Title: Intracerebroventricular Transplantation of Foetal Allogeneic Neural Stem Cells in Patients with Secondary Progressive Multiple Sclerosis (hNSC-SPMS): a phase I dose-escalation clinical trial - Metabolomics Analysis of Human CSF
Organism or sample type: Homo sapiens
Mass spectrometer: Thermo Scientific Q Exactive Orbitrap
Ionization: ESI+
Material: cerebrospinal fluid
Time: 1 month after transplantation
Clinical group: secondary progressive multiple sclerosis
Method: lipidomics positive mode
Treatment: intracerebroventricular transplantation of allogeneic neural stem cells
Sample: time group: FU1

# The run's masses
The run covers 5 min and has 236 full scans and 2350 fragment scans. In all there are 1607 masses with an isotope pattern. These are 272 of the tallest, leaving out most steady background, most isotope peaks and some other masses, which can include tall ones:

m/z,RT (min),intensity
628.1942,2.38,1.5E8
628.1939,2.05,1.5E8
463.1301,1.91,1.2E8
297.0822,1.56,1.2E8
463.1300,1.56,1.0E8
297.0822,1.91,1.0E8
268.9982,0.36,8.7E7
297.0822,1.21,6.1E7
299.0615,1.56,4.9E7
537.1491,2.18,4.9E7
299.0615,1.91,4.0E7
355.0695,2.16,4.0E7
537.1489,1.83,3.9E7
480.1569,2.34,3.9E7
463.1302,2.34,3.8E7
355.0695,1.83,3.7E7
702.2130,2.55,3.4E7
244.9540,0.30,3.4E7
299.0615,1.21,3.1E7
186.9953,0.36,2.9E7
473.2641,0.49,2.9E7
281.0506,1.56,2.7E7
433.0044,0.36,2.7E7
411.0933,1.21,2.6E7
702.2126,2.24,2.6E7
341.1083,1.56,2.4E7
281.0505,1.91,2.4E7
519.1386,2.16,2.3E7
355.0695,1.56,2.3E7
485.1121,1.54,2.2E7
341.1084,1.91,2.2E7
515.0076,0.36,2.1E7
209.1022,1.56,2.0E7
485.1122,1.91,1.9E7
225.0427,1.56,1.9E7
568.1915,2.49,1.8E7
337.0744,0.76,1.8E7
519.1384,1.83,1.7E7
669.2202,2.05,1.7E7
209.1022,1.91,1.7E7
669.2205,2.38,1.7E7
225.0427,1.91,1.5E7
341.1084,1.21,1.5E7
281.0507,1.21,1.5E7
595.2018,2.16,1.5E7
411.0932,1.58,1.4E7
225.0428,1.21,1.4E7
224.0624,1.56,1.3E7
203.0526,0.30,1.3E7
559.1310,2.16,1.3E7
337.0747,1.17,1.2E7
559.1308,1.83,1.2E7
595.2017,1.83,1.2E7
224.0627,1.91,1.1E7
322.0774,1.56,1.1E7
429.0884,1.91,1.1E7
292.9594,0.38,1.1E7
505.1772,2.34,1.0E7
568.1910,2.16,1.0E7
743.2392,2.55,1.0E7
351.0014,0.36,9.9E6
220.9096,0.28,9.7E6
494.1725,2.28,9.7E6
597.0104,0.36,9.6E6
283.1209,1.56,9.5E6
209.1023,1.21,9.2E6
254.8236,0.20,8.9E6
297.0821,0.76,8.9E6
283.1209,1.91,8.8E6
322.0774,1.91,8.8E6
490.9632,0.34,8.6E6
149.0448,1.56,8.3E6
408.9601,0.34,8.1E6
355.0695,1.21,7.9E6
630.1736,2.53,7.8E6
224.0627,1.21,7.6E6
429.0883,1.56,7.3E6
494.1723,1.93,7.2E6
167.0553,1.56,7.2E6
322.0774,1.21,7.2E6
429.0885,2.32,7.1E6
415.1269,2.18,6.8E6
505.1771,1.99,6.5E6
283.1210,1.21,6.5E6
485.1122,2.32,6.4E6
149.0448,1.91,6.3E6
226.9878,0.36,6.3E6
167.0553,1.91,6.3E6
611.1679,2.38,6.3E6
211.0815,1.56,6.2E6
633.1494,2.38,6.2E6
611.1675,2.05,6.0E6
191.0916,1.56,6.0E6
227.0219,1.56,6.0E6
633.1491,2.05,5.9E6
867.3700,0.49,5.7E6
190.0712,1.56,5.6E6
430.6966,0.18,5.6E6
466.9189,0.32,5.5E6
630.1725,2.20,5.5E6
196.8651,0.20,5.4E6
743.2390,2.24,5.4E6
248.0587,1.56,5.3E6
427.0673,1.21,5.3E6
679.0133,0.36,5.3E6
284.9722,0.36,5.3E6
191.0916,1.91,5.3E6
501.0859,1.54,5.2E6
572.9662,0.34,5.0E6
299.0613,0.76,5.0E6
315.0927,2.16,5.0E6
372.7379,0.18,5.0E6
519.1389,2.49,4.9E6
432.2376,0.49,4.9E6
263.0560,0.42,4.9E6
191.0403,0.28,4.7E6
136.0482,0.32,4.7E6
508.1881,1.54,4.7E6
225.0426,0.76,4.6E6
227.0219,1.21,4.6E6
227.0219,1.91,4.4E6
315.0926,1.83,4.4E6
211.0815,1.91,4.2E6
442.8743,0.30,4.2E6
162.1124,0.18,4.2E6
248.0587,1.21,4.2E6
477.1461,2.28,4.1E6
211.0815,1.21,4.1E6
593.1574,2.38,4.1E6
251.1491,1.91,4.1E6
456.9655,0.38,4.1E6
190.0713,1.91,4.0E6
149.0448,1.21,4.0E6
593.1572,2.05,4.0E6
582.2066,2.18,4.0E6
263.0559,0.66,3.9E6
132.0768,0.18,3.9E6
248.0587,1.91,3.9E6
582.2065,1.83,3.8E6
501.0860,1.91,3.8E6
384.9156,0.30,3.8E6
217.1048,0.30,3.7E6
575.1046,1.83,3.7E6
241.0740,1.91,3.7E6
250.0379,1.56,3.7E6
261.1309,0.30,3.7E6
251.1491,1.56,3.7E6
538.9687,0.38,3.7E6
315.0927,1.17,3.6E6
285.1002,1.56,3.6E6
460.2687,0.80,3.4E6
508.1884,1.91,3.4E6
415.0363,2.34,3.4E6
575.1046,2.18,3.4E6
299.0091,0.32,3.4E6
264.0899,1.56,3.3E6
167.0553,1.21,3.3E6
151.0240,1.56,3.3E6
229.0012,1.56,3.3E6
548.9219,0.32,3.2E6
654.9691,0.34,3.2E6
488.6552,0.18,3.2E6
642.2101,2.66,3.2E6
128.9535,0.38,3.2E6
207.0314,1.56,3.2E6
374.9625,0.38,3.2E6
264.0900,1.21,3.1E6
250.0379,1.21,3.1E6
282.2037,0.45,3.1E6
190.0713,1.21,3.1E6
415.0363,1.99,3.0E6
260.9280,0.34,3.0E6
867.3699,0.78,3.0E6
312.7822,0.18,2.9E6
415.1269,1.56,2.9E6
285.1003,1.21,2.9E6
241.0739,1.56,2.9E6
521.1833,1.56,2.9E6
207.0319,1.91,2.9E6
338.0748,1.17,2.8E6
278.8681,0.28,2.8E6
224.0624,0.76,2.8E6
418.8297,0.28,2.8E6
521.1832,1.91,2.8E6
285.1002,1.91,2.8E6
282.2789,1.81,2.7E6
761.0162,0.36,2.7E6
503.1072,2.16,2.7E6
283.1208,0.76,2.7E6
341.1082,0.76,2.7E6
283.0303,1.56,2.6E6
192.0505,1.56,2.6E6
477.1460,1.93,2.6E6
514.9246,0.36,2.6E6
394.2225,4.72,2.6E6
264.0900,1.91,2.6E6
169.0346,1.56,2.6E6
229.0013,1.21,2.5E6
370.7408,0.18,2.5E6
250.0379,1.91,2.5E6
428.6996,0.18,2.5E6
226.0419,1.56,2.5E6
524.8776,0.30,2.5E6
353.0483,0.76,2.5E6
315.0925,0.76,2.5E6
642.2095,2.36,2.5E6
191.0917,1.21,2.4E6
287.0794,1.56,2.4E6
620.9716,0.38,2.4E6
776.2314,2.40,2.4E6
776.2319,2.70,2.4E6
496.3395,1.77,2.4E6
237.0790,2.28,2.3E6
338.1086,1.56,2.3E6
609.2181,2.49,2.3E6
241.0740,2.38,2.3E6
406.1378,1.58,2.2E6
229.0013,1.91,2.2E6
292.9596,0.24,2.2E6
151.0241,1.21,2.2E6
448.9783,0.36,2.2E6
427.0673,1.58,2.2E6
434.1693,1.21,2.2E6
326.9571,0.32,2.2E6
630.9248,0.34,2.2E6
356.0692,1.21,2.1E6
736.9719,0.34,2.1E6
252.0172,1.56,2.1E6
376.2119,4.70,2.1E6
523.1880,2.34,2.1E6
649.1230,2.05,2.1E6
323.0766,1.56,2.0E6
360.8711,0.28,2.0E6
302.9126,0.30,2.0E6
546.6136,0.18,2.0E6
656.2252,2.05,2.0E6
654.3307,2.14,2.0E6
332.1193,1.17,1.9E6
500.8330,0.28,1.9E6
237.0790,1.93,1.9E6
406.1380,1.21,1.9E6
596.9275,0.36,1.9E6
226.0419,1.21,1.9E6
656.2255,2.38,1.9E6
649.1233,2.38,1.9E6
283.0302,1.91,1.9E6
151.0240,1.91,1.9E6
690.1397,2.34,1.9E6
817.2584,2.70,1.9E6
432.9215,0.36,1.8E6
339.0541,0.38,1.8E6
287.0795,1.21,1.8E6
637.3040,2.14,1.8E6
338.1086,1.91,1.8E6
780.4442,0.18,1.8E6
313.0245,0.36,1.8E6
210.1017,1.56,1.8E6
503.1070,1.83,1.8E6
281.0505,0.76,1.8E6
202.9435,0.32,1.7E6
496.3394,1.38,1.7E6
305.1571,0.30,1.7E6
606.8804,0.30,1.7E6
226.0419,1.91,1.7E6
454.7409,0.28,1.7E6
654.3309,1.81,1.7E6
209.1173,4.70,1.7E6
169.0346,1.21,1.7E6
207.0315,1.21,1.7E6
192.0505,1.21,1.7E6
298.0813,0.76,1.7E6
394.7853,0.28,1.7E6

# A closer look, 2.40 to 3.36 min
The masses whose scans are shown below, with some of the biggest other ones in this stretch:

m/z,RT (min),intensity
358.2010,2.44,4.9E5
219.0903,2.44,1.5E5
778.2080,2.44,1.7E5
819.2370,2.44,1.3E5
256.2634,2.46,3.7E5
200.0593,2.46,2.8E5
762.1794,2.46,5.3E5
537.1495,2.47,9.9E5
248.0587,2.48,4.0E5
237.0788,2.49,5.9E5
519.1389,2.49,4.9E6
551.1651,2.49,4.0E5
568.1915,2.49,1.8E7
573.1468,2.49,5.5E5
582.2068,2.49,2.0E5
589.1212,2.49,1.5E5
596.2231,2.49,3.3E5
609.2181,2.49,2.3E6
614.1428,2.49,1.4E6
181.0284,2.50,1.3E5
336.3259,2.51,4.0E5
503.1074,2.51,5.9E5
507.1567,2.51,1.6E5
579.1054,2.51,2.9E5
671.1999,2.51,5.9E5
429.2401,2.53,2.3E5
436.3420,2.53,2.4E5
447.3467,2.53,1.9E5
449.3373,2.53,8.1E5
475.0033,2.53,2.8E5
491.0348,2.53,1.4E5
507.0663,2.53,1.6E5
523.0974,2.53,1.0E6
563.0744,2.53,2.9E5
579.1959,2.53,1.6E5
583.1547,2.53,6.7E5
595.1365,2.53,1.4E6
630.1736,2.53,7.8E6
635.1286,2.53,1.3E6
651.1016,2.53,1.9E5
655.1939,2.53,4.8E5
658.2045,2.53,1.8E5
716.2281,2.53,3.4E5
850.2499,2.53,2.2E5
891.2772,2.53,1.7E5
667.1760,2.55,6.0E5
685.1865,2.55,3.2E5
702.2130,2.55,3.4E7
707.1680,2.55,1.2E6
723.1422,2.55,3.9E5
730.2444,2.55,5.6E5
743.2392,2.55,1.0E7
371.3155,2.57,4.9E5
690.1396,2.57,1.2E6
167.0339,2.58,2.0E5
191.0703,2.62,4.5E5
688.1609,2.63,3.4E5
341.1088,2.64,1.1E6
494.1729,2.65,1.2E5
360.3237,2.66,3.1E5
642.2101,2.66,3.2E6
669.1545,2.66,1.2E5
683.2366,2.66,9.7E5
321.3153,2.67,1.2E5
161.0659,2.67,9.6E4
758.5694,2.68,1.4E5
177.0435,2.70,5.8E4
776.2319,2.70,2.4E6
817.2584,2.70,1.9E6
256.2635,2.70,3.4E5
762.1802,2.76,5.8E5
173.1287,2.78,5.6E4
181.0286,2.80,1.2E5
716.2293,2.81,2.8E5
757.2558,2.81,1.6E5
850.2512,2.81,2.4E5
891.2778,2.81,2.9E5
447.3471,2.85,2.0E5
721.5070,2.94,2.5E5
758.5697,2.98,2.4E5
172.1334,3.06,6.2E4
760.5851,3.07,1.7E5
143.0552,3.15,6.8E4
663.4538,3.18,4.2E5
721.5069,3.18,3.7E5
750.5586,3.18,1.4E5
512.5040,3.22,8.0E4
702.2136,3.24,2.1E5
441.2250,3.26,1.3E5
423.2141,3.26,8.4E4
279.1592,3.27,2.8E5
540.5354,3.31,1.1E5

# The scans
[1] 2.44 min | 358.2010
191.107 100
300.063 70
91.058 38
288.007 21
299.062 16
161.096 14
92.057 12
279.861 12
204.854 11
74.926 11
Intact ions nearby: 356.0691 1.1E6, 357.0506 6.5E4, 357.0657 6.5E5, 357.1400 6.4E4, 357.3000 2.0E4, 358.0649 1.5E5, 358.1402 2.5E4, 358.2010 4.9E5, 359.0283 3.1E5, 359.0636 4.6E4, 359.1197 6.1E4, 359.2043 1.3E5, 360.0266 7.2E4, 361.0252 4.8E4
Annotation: [M+NH4]+ of C21H24O4: Bisphenol A diglycidyl ether, CC(C)(c1ccc(OCC2CO2)cc1)c1ccc(OCC2CO2)cc1. Much of the strong signal is not assigned to this ion.

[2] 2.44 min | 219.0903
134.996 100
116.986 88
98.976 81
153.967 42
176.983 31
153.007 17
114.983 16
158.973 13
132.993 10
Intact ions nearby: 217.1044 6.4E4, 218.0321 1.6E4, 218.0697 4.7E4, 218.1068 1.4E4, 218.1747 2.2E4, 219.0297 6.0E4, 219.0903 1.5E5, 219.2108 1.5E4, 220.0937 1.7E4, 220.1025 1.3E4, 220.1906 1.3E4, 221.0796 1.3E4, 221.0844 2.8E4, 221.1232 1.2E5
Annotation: Probably not a sample metabolite as such: calcium adduct ion, CaC8H19O4+.

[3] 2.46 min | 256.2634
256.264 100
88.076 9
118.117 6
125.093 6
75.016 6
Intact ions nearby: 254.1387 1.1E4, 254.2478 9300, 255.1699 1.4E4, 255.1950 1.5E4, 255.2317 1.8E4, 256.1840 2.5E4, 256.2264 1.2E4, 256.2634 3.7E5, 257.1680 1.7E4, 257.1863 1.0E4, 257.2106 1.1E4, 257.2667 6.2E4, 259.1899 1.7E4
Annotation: The ion is C16H34NO+.

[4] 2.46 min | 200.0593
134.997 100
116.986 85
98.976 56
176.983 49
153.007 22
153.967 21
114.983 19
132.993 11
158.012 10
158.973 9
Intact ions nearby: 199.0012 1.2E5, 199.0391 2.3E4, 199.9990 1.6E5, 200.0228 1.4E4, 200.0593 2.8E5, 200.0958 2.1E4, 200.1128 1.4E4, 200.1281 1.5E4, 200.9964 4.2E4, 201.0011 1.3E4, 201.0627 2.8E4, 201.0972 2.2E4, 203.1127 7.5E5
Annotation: Probably not a sample metabolite as such: calcium adduct ion, CaC8H13N2Na+.

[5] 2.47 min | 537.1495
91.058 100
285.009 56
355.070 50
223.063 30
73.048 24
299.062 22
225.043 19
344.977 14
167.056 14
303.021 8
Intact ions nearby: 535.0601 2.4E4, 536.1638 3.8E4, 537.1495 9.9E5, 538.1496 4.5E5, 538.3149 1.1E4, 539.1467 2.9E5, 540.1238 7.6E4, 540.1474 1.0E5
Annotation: Reads as siloxane background ion.

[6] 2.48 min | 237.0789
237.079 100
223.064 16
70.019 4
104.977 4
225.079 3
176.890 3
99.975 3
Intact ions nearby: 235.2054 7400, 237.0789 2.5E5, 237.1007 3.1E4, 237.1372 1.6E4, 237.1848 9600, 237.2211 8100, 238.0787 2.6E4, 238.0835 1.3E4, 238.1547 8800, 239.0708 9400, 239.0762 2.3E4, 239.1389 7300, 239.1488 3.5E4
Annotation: Ranked ion formulas (unconfirmed): C12H14ClN2O+ 0.10. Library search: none.

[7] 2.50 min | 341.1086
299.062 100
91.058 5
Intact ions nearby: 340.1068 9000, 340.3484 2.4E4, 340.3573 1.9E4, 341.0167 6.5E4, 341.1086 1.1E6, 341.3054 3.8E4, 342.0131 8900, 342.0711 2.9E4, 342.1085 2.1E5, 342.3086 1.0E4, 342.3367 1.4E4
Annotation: Reads as siloxane background ion.

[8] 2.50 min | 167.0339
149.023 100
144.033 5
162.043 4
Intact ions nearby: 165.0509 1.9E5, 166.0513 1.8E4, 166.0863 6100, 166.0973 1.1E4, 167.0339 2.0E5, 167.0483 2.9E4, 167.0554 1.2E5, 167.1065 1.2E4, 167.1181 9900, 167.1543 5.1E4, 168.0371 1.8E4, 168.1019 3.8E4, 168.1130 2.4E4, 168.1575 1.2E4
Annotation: C8H7O4+; most likely C8H6O4 as [M+H]+. No structure assigned.
Structure candidates for C8H6O4 [M+H]+, most likely first: Terephthalic acid, O=C(O)c1ccc(C(=O)O)cc1: 0.10 | not listed: 0.90
Peaks: 149.023 C8H5O3+ loss of H2O

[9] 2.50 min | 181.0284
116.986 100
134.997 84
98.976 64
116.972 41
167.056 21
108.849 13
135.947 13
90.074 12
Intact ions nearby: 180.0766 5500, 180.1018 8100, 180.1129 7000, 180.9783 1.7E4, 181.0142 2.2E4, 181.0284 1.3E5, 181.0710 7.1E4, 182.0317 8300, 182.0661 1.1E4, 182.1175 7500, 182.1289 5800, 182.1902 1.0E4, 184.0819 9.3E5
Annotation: Reads as inorganic or metal-containing ion. The spectrum may be mixed.

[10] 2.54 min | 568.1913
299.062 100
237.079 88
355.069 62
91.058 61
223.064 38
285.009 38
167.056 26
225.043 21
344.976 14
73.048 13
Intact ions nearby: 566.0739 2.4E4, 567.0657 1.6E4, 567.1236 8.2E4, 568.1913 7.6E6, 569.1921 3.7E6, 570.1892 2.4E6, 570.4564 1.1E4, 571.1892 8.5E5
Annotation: Reads as siloxane background ion.

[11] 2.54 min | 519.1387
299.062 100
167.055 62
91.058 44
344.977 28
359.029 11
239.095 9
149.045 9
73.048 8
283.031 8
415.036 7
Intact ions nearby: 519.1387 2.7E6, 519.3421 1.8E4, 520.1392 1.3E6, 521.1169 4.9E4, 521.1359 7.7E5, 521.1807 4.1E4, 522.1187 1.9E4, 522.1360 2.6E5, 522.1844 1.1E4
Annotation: Reads as siloxane background ion.

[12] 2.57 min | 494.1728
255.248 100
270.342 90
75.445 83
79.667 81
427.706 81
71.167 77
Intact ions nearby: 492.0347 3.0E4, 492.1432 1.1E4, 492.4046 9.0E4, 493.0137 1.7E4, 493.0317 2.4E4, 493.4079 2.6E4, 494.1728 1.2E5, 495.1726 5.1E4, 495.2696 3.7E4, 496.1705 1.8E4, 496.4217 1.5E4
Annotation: Reads as siloxane background ion. A better scan would help confirm this.

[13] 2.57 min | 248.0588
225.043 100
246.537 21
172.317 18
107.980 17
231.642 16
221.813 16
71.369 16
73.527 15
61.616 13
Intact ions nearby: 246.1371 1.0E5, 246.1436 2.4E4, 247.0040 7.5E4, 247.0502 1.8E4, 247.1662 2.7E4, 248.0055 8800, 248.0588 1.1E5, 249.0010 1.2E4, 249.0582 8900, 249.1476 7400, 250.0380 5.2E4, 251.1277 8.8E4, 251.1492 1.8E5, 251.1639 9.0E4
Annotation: Reads as siloxane background ion. A better scan would help confirm this.

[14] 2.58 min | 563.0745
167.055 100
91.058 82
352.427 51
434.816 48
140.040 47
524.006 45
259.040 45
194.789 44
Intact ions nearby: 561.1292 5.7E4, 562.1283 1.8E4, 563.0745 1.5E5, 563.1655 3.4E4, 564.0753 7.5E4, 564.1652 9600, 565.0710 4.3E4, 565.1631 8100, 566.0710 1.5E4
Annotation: Reads as siloxane background ion. A better scan would help confirm this.

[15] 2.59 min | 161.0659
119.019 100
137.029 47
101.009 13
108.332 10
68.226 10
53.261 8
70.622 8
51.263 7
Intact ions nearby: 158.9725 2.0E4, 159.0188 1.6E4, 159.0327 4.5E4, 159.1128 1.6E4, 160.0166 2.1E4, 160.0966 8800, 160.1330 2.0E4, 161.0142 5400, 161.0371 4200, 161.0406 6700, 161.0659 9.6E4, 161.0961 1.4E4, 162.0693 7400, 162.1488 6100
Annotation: Probably not a sample metabolite as such: magnesium adduct ion, MgC5H13O4+.

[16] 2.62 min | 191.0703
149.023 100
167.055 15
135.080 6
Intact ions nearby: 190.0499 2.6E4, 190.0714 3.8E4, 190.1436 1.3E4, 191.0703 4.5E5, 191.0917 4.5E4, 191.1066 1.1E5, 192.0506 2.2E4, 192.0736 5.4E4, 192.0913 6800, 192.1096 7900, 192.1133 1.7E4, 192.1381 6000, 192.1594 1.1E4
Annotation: The ion is C11H11O3+.
Structure candidates for C11H12O4 [M+H-H2O]+, most likely first: 2-propoxycarbonylbenzoic acid, CCCOC(=O)c1ccccc1C(=O)O: 0.40 | not listed: 0.60
Peaks: 149.023 C8H5O3+ loss of C3H6 | 135.080 C9H11O+ loss of C2O2

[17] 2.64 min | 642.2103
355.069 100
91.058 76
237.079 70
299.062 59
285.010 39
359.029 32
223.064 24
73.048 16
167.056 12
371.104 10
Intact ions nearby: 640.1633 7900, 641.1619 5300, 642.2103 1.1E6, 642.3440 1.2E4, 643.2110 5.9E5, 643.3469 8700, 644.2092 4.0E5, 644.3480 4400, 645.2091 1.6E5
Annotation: Reads as siloxane background ion.

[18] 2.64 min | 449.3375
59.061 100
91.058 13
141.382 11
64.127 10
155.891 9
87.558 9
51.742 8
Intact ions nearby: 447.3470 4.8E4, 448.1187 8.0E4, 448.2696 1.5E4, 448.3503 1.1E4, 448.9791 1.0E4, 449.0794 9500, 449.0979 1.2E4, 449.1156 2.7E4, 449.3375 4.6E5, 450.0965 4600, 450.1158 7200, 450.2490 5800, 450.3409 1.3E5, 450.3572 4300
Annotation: Ion formula probably C26H45N2O4+. A better scan would help confirm this.
Peaks: 59.061 C2H7N2+

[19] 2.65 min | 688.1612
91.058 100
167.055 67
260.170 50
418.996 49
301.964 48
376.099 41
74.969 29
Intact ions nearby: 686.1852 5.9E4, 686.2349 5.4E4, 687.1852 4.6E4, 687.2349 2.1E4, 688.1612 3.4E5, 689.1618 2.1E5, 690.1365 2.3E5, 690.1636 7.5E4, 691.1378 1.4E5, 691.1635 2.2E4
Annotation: Reads as siloxane background ion. A better scan would help confirm this.

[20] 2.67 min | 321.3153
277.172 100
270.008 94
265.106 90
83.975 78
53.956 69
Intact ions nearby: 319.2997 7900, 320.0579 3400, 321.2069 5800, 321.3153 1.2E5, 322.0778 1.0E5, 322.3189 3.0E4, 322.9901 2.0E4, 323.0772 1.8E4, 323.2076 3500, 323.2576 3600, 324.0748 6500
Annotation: Ion formula probably C22H41O+. A better scan would help confirm this. Much of the strong signal is not assigned to this ion.

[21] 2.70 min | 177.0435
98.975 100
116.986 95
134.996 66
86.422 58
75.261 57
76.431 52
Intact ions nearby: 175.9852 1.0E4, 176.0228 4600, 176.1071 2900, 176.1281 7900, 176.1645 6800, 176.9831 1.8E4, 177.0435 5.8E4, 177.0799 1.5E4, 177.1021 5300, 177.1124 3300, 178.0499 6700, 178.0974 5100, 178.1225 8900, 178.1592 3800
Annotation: Probably not a sample metabolite as such: calcium adduct ion, CaC5H13O4+.

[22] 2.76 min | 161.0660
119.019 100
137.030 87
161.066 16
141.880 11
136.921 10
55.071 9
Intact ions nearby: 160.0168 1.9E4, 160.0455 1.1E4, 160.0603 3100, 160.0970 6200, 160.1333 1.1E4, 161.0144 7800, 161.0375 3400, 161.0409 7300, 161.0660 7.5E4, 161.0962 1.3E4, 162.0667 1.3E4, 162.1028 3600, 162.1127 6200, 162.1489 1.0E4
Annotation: Probably not a sample metabolite as such: magnesium adduct ion, MgC5H13O4+. A better scan would help confirm this.

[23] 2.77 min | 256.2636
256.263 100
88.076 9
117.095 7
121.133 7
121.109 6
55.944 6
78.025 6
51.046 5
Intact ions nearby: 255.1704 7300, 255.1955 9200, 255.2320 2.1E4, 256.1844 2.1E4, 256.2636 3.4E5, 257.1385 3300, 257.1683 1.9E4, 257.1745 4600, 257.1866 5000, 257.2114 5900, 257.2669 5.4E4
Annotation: The ion is C16H34NO+.

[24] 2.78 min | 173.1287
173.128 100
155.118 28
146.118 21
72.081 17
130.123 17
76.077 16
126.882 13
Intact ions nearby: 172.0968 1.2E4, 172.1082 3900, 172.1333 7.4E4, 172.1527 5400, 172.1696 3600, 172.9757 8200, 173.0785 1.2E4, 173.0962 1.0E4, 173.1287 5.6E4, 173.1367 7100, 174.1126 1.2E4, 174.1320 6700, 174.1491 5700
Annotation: The ion is C8H17N2O2+.
Peaks: 173.128 precursor | 155.118 C8H15N2O+ loss of H2O | 146.118 C7H16NO2+ loss of HCN | 130.123 C7H16NO+ loss of HNCO | 76.077 C3H10NO+ loss of C5H7NO | 72.081 C4H10N+

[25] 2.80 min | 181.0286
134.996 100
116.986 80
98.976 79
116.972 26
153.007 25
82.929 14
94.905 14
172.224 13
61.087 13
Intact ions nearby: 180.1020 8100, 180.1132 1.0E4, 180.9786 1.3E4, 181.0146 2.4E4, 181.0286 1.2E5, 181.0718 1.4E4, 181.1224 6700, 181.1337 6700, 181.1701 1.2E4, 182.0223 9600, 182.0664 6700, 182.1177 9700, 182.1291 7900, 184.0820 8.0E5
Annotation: Reads as inorganic or metal-containing ion.

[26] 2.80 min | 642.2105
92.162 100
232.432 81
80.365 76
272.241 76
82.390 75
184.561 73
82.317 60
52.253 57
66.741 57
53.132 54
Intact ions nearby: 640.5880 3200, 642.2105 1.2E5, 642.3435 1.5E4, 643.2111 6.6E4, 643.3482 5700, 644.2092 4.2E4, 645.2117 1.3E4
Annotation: Reads as siloxane background ion. A better scan would help confirm this.

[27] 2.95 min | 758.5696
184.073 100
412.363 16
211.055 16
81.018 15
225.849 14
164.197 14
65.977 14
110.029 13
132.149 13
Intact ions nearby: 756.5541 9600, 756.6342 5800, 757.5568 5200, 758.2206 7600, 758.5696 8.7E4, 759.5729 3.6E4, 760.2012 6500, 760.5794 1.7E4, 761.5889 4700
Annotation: Level 3: PC 34:2 | C42H80NO8P | [M+H]+.
Peaks: 184.073 C5H15NO4P+

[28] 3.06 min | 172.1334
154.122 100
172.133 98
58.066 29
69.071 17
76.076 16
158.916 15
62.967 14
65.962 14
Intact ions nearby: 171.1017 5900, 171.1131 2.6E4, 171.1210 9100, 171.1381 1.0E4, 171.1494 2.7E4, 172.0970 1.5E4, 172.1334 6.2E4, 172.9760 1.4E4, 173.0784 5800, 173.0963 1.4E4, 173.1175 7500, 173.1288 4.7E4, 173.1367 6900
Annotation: The ion is C9H18NO2+. A better scan would help confirm this.

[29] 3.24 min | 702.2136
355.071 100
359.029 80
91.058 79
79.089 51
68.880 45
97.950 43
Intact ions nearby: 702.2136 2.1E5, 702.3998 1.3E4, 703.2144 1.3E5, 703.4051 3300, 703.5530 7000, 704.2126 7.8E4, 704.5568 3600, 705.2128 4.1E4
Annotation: Reads as siloxane background ion. A better scan would help confirm this.

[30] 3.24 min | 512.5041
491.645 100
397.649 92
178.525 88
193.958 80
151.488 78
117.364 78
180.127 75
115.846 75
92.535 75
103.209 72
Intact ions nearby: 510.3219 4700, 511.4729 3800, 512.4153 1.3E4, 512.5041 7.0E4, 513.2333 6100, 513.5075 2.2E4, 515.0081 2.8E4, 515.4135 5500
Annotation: Ion formula probably C32H66NO3+. Much of the strong signal is not assigned to this ion.

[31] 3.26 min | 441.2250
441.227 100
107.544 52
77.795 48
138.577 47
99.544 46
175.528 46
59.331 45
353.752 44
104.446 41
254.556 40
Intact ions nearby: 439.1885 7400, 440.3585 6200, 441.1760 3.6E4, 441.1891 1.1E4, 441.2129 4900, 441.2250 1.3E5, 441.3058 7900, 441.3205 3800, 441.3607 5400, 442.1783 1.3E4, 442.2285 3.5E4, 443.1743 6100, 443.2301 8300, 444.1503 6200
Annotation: Ion formula probably C24H34NaO6+. A better scan would help confirm this. Much of the strong signal is not assigned to this ion.

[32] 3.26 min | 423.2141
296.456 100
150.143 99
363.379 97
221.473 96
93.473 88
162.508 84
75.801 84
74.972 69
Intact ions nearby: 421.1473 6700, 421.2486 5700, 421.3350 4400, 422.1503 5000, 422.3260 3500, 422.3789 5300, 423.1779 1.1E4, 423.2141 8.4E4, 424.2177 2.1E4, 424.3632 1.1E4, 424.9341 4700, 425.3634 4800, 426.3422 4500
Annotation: The ion is C24H32NaO5+. This ion alone may not settle the call. Much of the strong signal is not assigned to this ion.

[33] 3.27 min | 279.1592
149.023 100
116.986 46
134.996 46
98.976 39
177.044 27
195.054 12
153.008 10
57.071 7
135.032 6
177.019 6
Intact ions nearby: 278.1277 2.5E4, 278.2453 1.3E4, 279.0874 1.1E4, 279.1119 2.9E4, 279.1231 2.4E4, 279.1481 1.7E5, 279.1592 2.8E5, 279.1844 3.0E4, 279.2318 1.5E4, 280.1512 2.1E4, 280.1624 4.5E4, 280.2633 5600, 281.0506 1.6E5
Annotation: Ion formula probably C16H23O4+. This spectrum alone may not be enough to confirm it. Much of the strong signal is not assigned to this ion. The spectrum may be mixed.

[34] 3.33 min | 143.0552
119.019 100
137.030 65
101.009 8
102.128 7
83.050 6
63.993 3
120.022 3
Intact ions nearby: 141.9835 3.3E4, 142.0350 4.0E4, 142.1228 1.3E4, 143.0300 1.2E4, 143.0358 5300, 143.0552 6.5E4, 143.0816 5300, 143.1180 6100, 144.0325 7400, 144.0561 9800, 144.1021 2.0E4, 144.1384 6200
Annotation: Probably not a sample metabolite as such: magnesium adduct ion, MgC5H11O3+.

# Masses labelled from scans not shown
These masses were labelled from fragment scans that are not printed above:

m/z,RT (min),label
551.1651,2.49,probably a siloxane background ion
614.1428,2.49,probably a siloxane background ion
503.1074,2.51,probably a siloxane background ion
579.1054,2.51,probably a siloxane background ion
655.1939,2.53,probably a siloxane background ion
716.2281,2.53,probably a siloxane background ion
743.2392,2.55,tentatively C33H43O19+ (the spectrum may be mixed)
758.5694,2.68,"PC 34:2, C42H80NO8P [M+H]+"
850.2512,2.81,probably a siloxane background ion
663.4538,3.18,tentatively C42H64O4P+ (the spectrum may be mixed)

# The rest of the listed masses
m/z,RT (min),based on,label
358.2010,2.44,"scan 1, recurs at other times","likely Bisphenol A diglycidyl ether, C21H24O4 [M+NH4]+ (the spectrum may be mixed), usually a lab contaminant (perhaps background, or a peak's tail)"
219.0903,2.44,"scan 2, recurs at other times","probably a calcium adduct ion (perhaps background, or a peak's tail)"
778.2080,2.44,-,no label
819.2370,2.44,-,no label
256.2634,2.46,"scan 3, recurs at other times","probably C16H34NO+ (perhaps background, or a peak's tail)"
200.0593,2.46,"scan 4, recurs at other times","probably a calcium adduct ion (perhaps background, or a peak's tail)"
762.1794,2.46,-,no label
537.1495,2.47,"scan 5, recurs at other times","probably a siloxane background ion (perhaps background, or a peak's tail)"
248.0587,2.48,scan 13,probably a siloxane background ion
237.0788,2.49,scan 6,no label
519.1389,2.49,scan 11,probably a siloxane background ion
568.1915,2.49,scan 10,probably a siloxane background ion
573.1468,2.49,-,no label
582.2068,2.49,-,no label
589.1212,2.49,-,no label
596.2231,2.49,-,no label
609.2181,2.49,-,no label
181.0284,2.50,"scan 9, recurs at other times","probably an inorganic or metal-containing ion (perhaps background, or a peak's tail)"
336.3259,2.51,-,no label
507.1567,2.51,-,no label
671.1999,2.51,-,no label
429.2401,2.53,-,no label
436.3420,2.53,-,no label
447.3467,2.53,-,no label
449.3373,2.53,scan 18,tentatively C26H45N2O4+
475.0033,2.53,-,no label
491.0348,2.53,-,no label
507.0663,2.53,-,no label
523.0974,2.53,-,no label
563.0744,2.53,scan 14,probably a siloxane background ion
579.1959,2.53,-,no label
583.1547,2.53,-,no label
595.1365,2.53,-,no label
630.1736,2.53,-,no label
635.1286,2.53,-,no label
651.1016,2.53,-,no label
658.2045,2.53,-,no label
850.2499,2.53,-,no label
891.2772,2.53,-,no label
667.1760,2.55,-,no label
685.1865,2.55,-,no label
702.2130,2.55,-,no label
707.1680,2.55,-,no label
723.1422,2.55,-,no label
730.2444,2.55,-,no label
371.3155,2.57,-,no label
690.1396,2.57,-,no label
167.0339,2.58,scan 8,probably C8H6O4 [M+H]+
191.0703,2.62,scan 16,C11H11O3+
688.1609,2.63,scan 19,probably a siloxane background ion
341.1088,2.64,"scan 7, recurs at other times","probably a siloxane background ion (perhaps background, or a peak's tail)"
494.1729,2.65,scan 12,probably a siloxane background ion
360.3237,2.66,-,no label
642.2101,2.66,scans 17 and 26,probably a siloxane background ion
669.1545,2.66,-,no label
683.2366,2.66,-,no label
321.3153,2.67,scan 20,tentatively C22H41O+ (the spectrum may be mixed)
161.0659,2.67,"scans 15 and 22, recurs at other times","probably a magnesium adduct ion (perhaps background, or a peak's tail)"
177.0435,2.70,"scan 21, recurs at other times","probably a calcium adduct ion (perhaps background, or a peak's tail)"
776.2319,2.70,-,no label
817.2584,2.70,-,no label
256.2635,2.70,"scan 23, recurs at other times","probably C16H34NO+ (perhaps background, or a peak's tail)"
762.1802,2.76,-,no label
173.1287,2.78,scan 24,C8H17N2O2+
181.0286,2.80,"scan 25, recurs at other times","probably an inorganic or metal-containing ion (perhaps background, or a peak's tail)"
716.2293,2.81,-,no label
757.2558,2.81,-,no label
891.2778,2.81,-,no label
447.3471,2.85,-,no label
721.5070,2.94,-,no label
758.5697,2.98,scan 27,"PC 34:2, C42H80NO8P [M+H]+"
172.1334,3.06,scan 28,probably C9H18NO2+
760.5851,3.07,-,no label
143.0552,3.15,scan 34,probably a magnesium adduct ion
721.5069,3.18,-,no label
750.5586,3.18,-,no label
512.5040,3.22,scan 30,tentatively C32H66NO3+ (the spectrum may be mixed)
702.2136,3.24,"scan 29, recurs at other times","probably a siloxane background ion (perhaps background, or a peak's tail)"
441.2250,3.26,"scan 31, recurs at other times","tentatively C24H34NaO6+ (the spectrum may be mixed) (perhaps background, or a peak's tail)"
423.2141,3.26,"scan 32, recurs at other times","probably C24H32NaO5+ (the spectrum may be mixed) (perhaps background, or a peak's tail)"
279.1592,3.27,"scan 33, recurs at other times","tentatively C16H23O4+ (the spectrum may be mixed) (perhaps background, or a peak's tail)"
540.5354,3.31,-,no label